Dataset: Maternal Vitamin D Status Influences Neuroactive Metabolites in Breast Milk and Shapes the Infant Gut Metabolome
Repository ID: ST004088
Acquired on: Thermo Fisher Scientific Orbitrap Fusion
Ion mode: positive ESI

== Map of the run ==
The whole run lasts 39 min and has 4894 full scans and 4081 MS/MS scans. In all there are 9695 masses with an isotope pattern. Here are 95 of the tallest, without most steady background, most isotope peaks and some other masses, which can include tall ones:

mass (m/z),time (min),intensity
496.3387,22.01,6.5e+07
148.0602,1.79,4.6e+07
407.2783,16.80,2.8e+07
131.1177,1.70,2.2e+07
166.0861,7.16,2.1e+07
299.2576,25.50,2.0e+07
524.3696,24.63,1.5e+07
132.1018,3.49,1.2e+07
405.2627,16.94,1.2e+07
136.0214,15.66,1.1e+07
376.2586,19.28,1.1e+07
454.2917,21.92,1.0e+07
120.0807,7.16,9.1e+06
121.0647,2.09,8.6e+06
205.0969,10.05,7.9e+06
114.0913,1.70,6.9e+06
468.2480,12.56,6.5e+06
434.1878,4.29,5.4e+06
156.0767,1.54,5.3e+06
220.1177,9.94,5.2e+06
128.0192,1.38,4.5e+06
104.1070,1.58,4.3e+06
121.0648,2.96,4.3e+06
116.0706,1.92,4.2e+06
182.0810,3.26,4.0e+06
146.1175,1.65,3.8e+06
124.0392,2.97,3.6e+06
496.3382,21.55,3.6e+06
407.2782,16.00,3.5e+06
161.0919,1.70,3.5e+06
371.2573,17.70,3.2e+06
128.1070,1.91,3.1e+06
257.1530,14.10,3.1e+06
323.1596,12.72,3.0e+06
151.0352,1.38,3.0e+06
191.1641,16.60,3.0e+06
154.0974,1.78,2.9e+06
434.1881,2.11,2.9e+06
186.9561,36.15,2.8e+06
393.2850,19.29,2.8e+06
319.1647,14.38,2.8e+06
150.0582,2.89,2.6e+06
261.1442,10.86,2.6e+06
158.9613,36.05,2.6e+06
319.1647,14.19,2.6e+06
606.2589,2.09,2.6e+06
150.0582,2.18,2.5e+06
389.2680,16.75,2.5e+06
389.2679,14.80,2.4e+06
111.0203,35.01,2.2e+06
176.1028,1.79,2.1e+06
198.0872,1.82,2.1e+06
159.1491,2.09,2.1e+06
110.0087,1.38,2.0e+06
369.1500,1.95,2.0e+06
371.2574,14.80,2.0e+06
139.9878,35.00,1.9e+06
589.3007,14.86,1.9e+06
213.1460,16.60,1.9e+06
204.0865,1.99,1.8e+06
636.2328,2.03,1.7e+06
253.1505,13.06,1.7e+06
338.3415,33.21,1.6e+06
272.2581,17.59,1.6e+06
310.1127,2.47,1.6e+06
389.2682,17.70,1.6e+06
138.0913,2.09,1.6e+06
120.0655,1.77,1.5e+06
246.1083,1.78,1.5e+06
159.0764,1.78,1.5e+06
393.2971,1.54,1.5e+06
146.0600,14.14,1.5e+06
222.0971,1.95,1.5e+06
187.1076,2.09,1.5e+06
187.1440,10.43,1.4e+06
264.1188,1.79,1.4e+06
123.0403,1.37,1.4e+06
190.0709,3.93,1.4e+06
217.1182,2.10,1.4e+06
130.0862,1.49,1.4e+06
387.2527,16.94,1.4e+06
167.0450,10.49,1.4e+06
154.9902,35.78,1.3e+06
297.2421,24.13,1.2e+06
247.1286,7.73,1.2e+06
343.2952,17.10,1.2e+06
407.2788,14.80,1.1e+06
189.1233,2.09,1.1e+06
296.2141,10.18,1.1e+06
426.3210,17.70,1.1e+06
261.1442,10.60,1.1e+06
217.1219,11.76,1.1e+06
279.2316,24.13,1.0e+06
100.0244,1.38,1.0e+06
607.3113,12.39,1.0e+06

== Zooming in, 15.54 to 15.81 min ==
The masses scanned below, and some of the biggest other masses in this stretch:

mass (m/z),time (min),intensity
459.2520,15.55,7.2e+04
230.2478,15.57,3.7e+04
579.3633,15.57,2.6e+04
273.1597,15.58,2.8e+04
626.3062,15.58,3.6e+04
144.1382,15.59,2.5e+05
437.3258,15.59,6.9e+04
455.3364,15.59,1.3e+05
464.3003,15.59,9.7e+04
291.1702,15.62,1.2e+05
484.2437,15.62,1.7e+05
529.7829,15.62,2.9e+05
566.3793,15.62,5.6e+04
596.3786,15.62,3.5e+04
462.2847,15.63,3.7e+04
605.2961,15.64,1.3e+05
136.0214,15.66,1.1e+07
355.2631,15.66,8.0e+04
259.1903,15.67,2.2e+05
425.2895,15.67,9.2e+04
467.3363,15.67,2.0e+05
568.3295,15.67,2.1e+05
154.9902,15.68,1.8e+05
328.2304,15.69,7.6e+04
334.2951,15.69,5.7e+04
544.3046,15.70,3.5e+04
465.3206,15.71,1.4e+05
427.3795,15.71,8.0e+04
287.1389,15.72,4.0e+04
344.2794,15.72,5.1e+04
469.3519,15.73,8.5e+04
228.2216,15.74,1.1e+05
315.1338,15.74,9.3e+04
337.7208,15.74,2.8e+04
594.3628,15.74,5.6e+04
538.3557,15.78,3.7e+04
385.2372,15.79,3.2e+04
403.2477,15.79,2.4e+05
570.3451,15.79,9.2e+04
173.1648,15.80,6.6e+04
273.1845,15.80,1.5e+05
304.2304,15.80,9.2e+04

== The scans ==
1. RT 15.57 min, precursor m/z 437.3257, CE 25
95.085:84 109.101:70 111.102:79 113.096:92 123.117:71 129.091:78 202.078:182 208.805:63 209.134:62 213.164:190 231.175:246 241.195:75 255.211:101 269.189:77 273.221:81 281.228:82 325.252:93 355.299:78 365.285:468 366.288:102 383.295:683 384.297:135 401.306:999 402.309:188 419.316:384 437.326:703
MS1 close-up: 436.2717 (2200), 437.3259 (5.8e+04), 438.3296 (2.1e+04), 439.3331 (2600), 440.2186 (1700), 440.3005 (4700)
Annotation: Ion formula C26H45O5+; adduct and structure open. Likely class: Steroids and steroid derivatives.
Peaks: m/z 437.326 C26H45O5+ (precursor); m/z 419.316 C26H43O4+ (loss of H2O); m/z 401.306 C26H41O3+ (loss of 2 H2O); m/z 383.295 C26H39O2+ (loss of 3 H2O); m/z 365.285 C26H37O+; m/z 355.299 C25H39O+; m/z 325.252 C23H33O+; m/z 273.221 C19H29O+; m/z 231.175 C16H23O+; m/z 213.164 C16H21+; m/z 129.091 C7H13O2+; m/z 123.117 C9H15+; m/z 113.096 C7H13O+; m/z 109.101 C8H13+; m/z 95.085 C7H11+

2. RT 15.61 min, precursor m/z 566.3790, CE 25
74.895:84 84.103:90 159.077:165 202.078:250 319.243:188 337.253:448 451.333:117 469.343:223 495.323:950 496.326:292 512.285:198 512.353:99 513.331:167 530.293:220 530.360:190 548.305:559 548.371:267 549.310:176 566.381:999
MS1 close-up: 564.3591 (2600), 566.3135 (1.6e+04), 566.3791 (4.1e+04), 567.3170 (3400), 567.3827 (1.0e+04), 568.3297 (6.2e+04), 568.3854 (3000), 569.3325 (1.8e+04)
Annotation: [M+H]+ of C30H51N3O7; probably Citrulline-CA, CC(CCC(=O)NC(CCCNC(N)=O)C(=O)O)C1CCC2C3C(O)CC4CC(O)CCC4(C)C3CC(O)C12C or a near isomer. Likely class: Steroids and steroid derivatives.
Possible structures for C30H51N3O7 [M+H]+ (probability): Citrulline-CA, CC(CCC(=O)NC(CCCNC(N)=O)C(=O)O)C1CCC2C3C(O)CC4CC(O)CCC4(C)C3CC(O)C12C: 0.31; something else: 0.69
Peaks: m/z 566.381 C30H52N3O7+ (precursor); m/z 548.371 C30H50N3O6+ (loss of H2O); m/z 530.360 C30H48N3O5+ (loss of 2 H2O); m/z 513.331 C30H45N2O5+ (loss of 2 H2O + NH3); m/z 495.323 C30H43N2O4+; m/z 469.343 C29H45N2O3+; m/z 451.333 C29H43N2O2+; m/z 159.077 C6H11N2O3+

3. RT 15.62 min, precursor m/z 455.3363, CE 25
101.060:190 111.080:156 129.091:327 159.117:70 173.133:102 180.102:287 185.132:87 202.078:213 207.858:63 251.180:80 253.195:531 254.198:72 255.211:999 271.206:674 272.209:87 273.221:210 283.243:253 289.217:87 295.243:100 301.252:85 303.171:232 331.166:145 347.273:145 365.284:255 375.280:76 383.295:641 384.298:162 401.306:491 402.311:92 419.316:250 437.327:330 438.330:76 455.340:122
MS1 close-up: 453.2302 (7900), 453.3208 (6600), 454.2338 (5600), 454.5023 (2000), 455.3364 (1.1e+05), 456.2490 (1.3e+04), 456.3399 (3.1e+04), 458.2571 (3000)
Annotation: Ion C26H47O6+, likely [M+H]+ of C26H46O6; structure open. Some main peaks are unassigned, so the spectrum may be mixed.

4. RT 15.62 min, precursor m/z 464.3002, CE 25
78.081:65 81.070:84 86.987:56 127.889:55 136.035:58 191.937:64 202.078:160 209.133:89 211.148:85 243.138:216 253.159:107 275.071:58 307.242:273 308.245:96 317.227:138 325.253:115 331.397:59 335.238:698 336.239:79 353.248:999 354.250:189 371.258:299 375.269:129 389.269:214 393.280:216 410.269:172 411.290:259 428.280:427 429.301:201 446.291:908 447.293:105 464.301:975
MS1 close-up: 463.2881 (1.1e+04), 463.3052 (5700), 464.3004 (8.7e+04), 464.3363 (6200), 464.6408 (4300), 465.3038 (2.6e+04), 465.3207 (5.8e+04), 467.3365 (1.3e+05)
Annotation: Ion formula C26H42NO6+; adduct and structure open. Likely class: Steroids and steroid derivatives.
Peaks: m/z 464.301 C26H42NO6+ (precursor); m/z 446.291 C26H40NO5+ (loss of H2O); m/z 428.280 C26H38NO4+ (loss of 2 H2O); m/z 410.269 C26H36NO3+ (loss of 3 H2O); m/z 389.269 C24H37O4+ (loss of C2H5NO2); m/z 371.258 C24H35O3+ (loss of C2H7NO3); m/z 353.248 C24H33O2+; m/z 335.238 C24H31O+; m/z 325.253 C23H33O+; m/z 317.227 C24H29+; m/z 307.242 C23H31+; m/z 253.159 C18H21O+; m/z 243.138 C16H19O2+; m/z 211.148 C16H19+; m/z 209.133 C16H17+; m/z 81.070 C6H9+

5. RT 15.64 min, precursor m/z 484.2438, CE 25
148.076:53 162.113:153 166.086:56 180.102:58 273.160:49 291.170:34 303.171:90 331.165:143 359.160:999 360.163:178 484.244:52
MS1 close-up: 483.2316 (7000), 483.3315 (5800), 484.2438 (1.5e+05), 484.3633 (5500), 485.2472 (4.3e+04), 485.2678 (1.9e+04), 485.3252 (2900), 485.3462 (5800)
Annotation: Ion C26H34N3O6+, likely [M+H]+ of C26H33N3O6; structure open. Likely class: Tetrapyrroles and derivatives.
Peaks: m/z 484.244 C26H34N3O6+ (precursor); m/z 359.160 C19H23N2O5+; m/z 331.165 C18H23N2O4+; m/z 303.171 C17H23N2O3+; m/z 273.160 C16H21N2O2+; m/z 180.102 C10H14NO2+; m/z 166.086 C9H12NO2+; m/z 162.113 C7H16NO3+; m/z 148.076 C9H10NO+

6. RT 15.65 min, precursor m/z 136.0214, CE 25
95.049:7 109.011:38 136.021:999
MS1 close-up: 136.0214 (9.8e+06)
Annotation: Ion formula C7H6NS+; adduct and structure open.
Peaks: m/z 136.021 C7H6NS+ (precursor); m/z 109.011 C6H5S+ (loss of HCN)

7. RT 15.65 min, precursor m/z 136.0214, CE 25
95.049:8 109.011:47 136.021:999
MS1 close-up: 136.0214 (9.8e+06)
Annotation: Ion formula C7H6NS+; adduct and structure open.
Peaks: m/z 136.021 C7H6NS+ (precursor); m/z 109.011 C6H5S+ (loss of HCN)

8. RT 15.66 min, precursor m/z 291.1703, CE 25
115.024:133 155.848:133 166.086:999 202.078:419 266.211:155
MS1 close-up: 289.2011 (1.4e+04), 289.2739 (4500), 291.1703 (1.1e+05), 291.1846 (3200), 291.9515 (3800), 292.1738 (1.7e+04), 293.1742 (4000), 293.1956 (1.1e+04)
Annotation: Ion formula probably C16H23N2O3+.
Peaks: m/z 166.086 C9H12NO2+

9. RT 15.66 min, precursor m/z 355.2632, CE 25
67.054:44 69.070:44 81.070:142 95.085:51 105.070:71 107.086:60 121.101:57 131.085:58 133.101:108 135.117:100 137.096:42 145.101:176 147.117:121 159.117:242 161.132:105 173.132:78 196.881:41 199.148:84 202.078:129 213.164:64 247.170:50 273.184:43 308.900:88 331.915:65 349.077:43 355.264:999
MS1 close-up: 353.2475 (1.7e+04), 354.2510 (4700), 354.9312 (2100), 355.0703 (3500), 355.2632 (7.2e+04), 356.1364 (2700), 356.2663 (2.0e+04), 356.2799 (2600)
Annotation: Ion formula C24H35O2+; adduct and structure open. Likely class: Steroids and steroid derivatives.
Peaks: m/z 355.264 C24H35O2+ (precursor); m/z 273.184 C18H25O2+ (loss of C6H10); m/z 247.170 C16H23O2+; m/z 213.164 C16H21+; m/z 199.148 C15H19+; m/z 173.132 C13H17+; m/z 161.132 C12H17+; m/z 159.117 C12H15+; m/z 147.117 C11H15+; m/z 145.101 C11H13+; m/z 137.096 C9H13O+; m/z 135.117 C10H15+; m/z 133.101 C10H13+; m/z 131.085 C10H11+; m/z 121.101 C9H13+; m/z 107.086 C8H11+; m/z 105.070 C8H9+; m/z 95.085 C7H11+; m/z 81.070 C6H9+; m/z 69.070 C5H9+; m/z 67.054 C5H7+

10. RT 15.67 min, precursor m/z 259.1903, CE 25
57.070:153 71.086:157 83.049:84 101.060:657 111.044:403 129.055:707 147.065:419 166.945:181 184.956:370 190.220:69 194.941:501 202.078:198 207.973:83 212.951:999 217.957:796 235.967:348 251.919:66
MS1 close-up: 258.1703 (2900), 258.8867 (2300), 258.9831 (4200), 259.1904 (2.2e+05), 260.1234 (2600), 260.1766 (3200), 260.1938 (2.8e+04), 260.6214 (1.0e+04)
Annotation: Ion C14H27O4+, likely [M+H]+ of C14H26O4; structure open. Some main peaks are unassigned, so the spectrum may be mixed.

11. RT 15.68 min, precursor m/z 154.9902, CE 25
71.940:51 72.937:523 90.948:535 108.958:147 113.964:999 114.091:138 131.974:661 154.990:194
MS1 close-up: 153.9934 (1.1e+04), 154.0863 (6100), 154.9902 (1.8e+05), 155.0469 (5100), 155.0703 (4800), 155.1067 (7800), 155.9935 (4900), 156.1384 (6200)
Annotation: Likely inorganic or metal-containing ion.

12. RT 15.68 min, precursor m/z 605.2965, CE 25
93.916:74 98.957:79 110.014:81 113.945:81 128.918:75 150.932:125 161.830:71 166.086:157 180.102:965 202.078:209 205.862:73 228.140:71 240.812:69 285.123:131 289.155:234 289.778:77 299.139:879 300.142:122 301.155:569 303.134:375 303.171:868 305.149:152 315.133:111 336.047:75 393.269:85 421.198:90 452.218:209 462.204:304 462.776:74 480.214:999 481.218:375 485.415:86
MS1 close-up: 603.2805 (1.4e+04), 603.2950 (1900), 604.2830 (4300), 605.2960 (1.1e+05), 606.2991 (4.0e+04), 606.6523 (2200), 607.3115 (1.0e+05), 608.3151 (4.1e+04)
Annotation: Ion C33H41N4O7+, likely [M+H]+ of C33H40N4O7; structure open. Likely class: Tetrapyrroles and derivatives.
Peaks: m/z 462.204 C28H30O6+•; m/z 452.218 C25H30N3O5+; m/z 315.133 C17H19N2O4+; m/z 305.149 C16H21N2O4+; m/z 303.171 C17H23N2O3+; m/z 303.134 C16H19N2O4+; m/z 301.155 C17H21N2O3+; m/z 299.139 C17H19N2O3+; m/z 289.155 C16H21N2O3+; m/z 285.123 C16H17N2O3+; m/z 180.102 C10H14NO2+; m/z 166.086 C9H12NO2+

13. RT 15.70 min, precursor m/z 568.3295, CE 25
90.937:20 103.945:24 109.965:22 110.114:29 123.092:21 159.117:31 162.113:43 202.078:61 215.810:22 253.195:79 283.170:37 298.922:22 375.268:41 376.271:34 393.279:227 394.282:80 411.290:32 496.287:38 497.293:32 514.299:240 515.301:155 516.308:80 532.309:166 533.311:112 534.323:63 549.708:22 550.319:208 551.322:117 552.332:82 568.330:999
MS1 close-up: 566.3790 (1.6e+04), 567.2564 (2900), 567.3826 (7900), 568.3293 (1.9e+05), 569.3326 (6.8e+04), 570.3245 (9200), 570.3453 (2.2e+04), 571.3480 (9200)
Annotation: Ion formula probably C30H50NO7S+.
Peaks: m/z 568.330 C30H50NO7S+ (precursor); m/z 550.319 C30H48NO6S+ (loss of H2O); m/z 532.309 C30H46NO5S+ (loss of 2 H2O); m/z 514.299 C30H44NO4S+ (loss of 3 H2O); m/z 497.293 C27H45O6S+ (loss of C3H5NO); m/z 496.287 C30H42NO3S+; m/z 411.290 C27H39O3+; m/z 393.279 C27H37O2+; m/z 376.271 C19H38NO6+; m/z 375.268 C27H35O+; m/z 283.170 C19H23O2+; m/z 253.195 C19H25+; m/z 162.113 C7H16NO3+; m/z 159.117 C12H15+

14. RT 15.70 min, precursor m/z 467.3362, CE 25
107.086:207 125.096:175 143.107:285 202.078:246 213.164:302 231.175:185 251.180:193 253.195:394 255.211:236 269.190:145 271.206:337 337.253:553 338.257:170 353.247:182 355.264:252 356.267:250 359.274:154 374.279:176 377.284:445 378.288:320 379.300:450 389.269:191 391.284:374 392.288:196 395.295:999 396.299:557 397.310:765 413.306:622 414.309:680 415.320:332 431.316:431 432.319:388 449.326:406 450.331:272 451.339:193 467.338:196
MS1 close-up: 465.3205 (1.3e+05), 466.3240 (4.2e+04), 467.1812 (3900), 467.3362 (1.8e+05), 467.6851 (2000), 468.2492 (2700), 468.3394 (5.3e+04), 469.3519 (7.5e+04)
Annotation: Ion formula probably C27H47O6+. Likely class: Steroids and steroid derivatives.
Peaks: m/z 467.338 C27H47O6+ (precursor); m/z 449.326 C27H45O5+ (loss of H2O); m/z 431.316 C27H43O4+ (loss of 2 H2O); m/z 413.306 C27H41O3+ (loss of 3 H2O); m/z 395.295 C27H39O2+; m/z 391.284 C24H39O4+ (loss of C3H8O2); m/z 389.269 C24H37O4+; m/z 377.284 C27H37O+; m/z 355.264 C24H35O2+; m/z 353.247 C24H33O2+; m/z 337.253 C24H33O+; m/z 255.211 C19H27+; m/z 253.195 C19H25+; m/z 251.180 C19H23+; m/z 231.175 C16H23O+; m/z 213.164 C16H21+; m/z 143.107 C8H15O2+; m/z 125.096 C8H13O+; m/z 107.086 C8H11+

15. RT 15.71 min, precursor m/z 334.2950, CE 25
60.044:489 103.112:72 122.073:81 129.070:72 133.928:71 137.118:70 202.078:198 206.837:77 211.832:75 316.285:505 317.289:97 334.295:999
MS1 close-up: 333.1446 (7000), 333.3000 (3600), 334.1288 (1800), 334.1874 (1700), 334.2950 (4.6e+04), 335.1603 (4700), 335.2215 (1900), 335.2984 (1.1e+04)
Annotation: Ion formula probably C18H40NO4+.
Peaks: m/z 334.295 C18H40NO4+ (precursor); m/z 316.285 C18H38NO3+ (loss of H2O); m/z 122.073 C8H10O+•; m/z 103.112 C6H15O+; m/z 60.044 C2H6NO+

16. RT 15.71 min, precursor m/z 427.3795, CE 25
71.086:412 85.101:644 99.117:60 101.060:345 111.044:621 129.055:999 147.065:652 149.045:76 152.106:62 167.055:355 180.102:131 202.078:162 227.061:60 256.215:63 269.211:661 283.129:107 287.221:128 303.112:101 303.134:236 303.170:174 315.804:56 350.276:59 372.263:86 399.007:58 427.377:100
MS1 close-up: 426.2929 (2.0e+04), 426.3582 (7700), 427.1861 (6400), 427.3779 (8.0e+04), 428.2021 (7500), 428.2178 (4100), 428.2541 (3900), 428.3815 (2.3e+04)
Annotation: Ion C26H51O4+, likely [M+H]+ of C26H50O4; structure open. Likely class: Fatty Acyls.
Possible structures for C26H50O4 [M+H]+ (probability): bis(8-methylnonyl) hexanedioate, CC(C)CCCCCCCOC(=O)CCCCC(=O)OCCCCCCCC(C)C: 0.20; didecyl hexanedioate, CCCCCCCCCCOC(=O)CCCCC(=O)OCCCCCCCCCC: 0.05; CC(C)CCCC(C)CCOC(=O)CCCCC(=O)OCCC(C)CCCC(C)C (in silico): 0.04; bis(5-methyl-2-propan-2-ylhexyl) hexanedioate, CC(C)CCC(COC(=O)CCCCC(=O)OCC(CCC(C)C)C(C)C)C(C)C: 0.04; bis(2-ethyloctyl) hexanedioate, CCCCCCC(CC)COC(=O)CCCCC(=O)OCC(CC)CCCCCC: 0.04; something else: 0.63
Peaks: m/z 427.377 C26H51O4+ (precursor); m/z 287.221 C16H31O4+; m/z 269.211 C16H29O3+; m/z 147.065 C6H11O4+; m/z 129.055 C6H9O3+; m/z 111.044 C6H7O2+; m/z 101.060 C5H9O2+; m/z 99.117 C7H15+; m/z 85.101 C6H13+; m/z 71.086 C5H11+

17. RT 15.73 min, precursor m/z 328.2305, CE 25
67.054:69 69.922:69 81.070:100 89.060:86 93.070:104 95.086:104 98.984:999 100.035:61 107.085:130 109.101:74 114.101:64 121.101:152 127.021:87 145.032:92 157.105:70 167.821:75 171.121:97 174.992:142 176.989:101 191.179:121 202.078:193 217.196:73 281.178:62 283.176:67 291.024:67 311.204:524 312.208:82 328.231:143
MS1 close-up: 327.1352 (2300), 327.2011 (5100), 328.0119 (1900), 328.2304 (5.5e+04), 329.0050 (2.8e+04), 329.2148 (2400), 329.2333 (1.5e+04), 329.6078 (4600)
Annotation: Precursor loses NH3 to 311.204. Small ions: 121.101 C9H13+, 109.101 C8H13+, 107.085 C8H11+, 95.086 C7H11+, 93.070 C7H9+, 89.060 C4H9O2+, 81.070 C6H9+, 67.054 C5H7+. No confident formula. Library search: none.

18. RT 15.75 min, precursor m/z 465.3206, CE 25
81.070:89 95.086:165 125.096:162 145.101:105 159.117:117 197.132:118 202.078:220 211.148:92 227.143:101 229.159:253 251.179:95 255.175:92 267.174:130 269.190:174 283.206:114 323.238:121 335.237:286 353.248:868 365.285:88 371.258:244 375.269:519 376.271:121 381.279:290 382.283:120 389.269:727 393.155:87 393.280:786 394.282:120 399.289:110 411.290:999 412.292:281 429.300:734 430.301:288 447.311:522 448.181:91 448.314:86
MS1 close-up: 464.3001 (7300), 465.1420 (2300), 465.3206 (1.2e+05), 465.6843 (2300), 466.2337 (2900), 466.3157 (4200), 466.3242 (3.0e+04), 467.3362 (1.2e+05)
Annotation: Ion formula probably C27H45O6+. Likely class: Steroids and steroid derivatives.
Peaks: m/z 447.311 C27H43O5+ (loss of H2O); m/z 429.300 C27H41O4+ (loss of 2 H2O); m/z 411.290 C27H39O3+ (loss of 3 H2O); m/z 399.289 C26H39O3+; m/z 393.280 C27H37O2+; m/z 389.269 C24H37O4+ (loss of C3H8O2); m/z 381.279 C26H37O2+; m/z 375.269 C27H35O+; m/z 371.258 C24H35O3+; m/z 365.285 C26H37O+; m/z 353.248 C24H33O2+; m/z 335.237 C24H31O+; m/z 255.175 C18H23O+; m/z 251.179 C19H23+; m/z 229.159 C16H21O+; m/z 227.143 C16H19O+; m/z 211.148 C16H19+; m/z 197.132 C15H17+; m/z 159.117 C12H15+; m/z 145.101 C11H13+; m/z 125.096 C8H13O+; m/z 95.086 C7H11+; m/z 81.070 C6H9+

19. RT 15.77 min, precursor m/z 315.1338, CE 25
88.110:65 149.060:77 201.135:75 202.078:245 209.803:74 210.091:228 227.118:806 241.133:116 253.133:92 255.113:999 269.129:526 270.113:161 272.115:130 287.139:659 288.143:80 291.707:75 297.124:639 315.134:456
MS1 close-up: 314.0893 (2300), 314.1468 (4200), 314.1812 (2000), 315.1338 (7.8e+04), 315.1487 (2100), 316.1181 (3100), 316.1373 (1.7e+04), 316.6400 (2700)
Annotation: Ion C17H19N2O4+, likely [M+H]+ of C17H18N2O4; structure open.
Peaks: m/z 315.134 C17H19N2O4+ (precursor); m/z 297.124 C17H17N2O3+ (loss of H2O); m/z 287.139 C16H19N2O3+ (loss of CO); m/z 272.115 C15H16N2O3+•; m/z 270.113 C16H16NO3+ (loss of CH3NO); m/z 269.129 C16H17N2O2+ (loss of CH2O2); m/z 255.113 C15H15N2O2+ (loss of C2H4O2); m/z 253.133 C16H17N2O+ (loss of CH2O3); m/z 241.133 C15H17N2O+ (loss of C2H2O3); m/z 227.118 C14H15N2O+ (loss of C3H4O3); m/z 210.091 C14H12NO+; m/z 149.060 C9H9O2+

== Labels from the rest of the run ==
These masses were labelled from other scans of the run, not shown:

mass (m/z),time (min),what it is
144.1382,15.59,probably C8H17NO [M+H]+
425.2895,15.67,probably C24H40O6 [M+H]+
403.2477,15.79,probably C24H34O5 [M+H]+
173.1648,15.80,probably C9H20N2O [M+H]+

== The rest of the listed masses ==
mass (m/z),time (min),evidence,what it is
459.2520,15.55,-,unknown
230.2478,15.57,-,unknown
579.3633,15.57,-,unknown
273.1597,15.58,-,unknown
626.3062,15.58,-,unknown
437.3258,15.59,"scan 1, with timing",probably [M+H-H2O]+ of the molecule that gives 455.3364 (C26H46O6)
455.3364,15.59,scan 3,probably C26H46O6 [M+H]+ (the spectrum may be mixed)
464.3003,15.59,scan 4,C26H42NO6+
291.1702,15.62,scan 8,tentatively C16H23N2O3+
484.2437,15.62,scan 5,probably C26H33N3O6 [M+H]+
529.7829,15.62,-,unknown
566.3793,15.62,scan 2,"likely Citrulline-CA or an isomer, C30H51N3O7 [M+H]+"
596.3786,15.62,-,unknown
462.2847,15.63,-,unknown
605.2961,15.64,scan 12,probably C33H40N4O7 [M+H]+
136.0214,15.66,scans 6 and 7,C7H6NS+
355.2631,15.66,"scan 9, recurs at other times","C24H35O2+ (perhaps background, or a peak's tail)"
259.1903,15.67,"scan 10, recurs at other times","probably C14H26O4 [M+H]+ (the spectrum may be mixed) (perhaps background, or a peak's tail)"
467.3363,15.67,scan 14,tentatively C27H47O6+
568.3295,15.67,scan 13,tentatively C30H50NO7S+
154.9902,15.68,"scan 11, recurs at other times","probably an inorganic or metal-containing ion (perhaps background, or a peak's tail)"
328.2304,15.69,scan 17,unknown
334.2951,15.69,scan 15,tentatively C18H40NO4+
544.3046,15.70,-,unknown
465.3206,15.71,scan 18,tentatively C27H45O6+
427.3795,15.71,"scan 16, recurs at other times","probably C26H50O4 [M+H]+ (perhaps background, or a peak's tail)"
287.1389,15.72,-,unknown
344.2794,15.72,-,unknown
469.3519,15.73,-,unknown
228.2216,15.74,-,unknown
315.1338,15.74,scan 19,probably C17H18N2O4 [M+H]+
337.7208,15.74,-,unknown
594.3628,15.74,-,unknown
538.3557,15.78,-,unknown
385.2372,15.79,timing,probably [M+H-H2O]+ of the molecule that gives 403.2477 (C24H34O5)
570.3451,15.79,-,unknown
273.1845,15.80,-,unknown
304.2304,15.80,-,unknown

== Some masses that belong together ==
- At 15.59 min, 2 masses probably come from one molecule, C26H46O6: 455.3364 [M+H]+ and 437.3258 [M+H-H2O]+.
- At 15.79 min, 2 masses probably come from one molecule, C24H34O5: 403.2477 [M+H]+ and 385.2372 [M+H-H2O]+.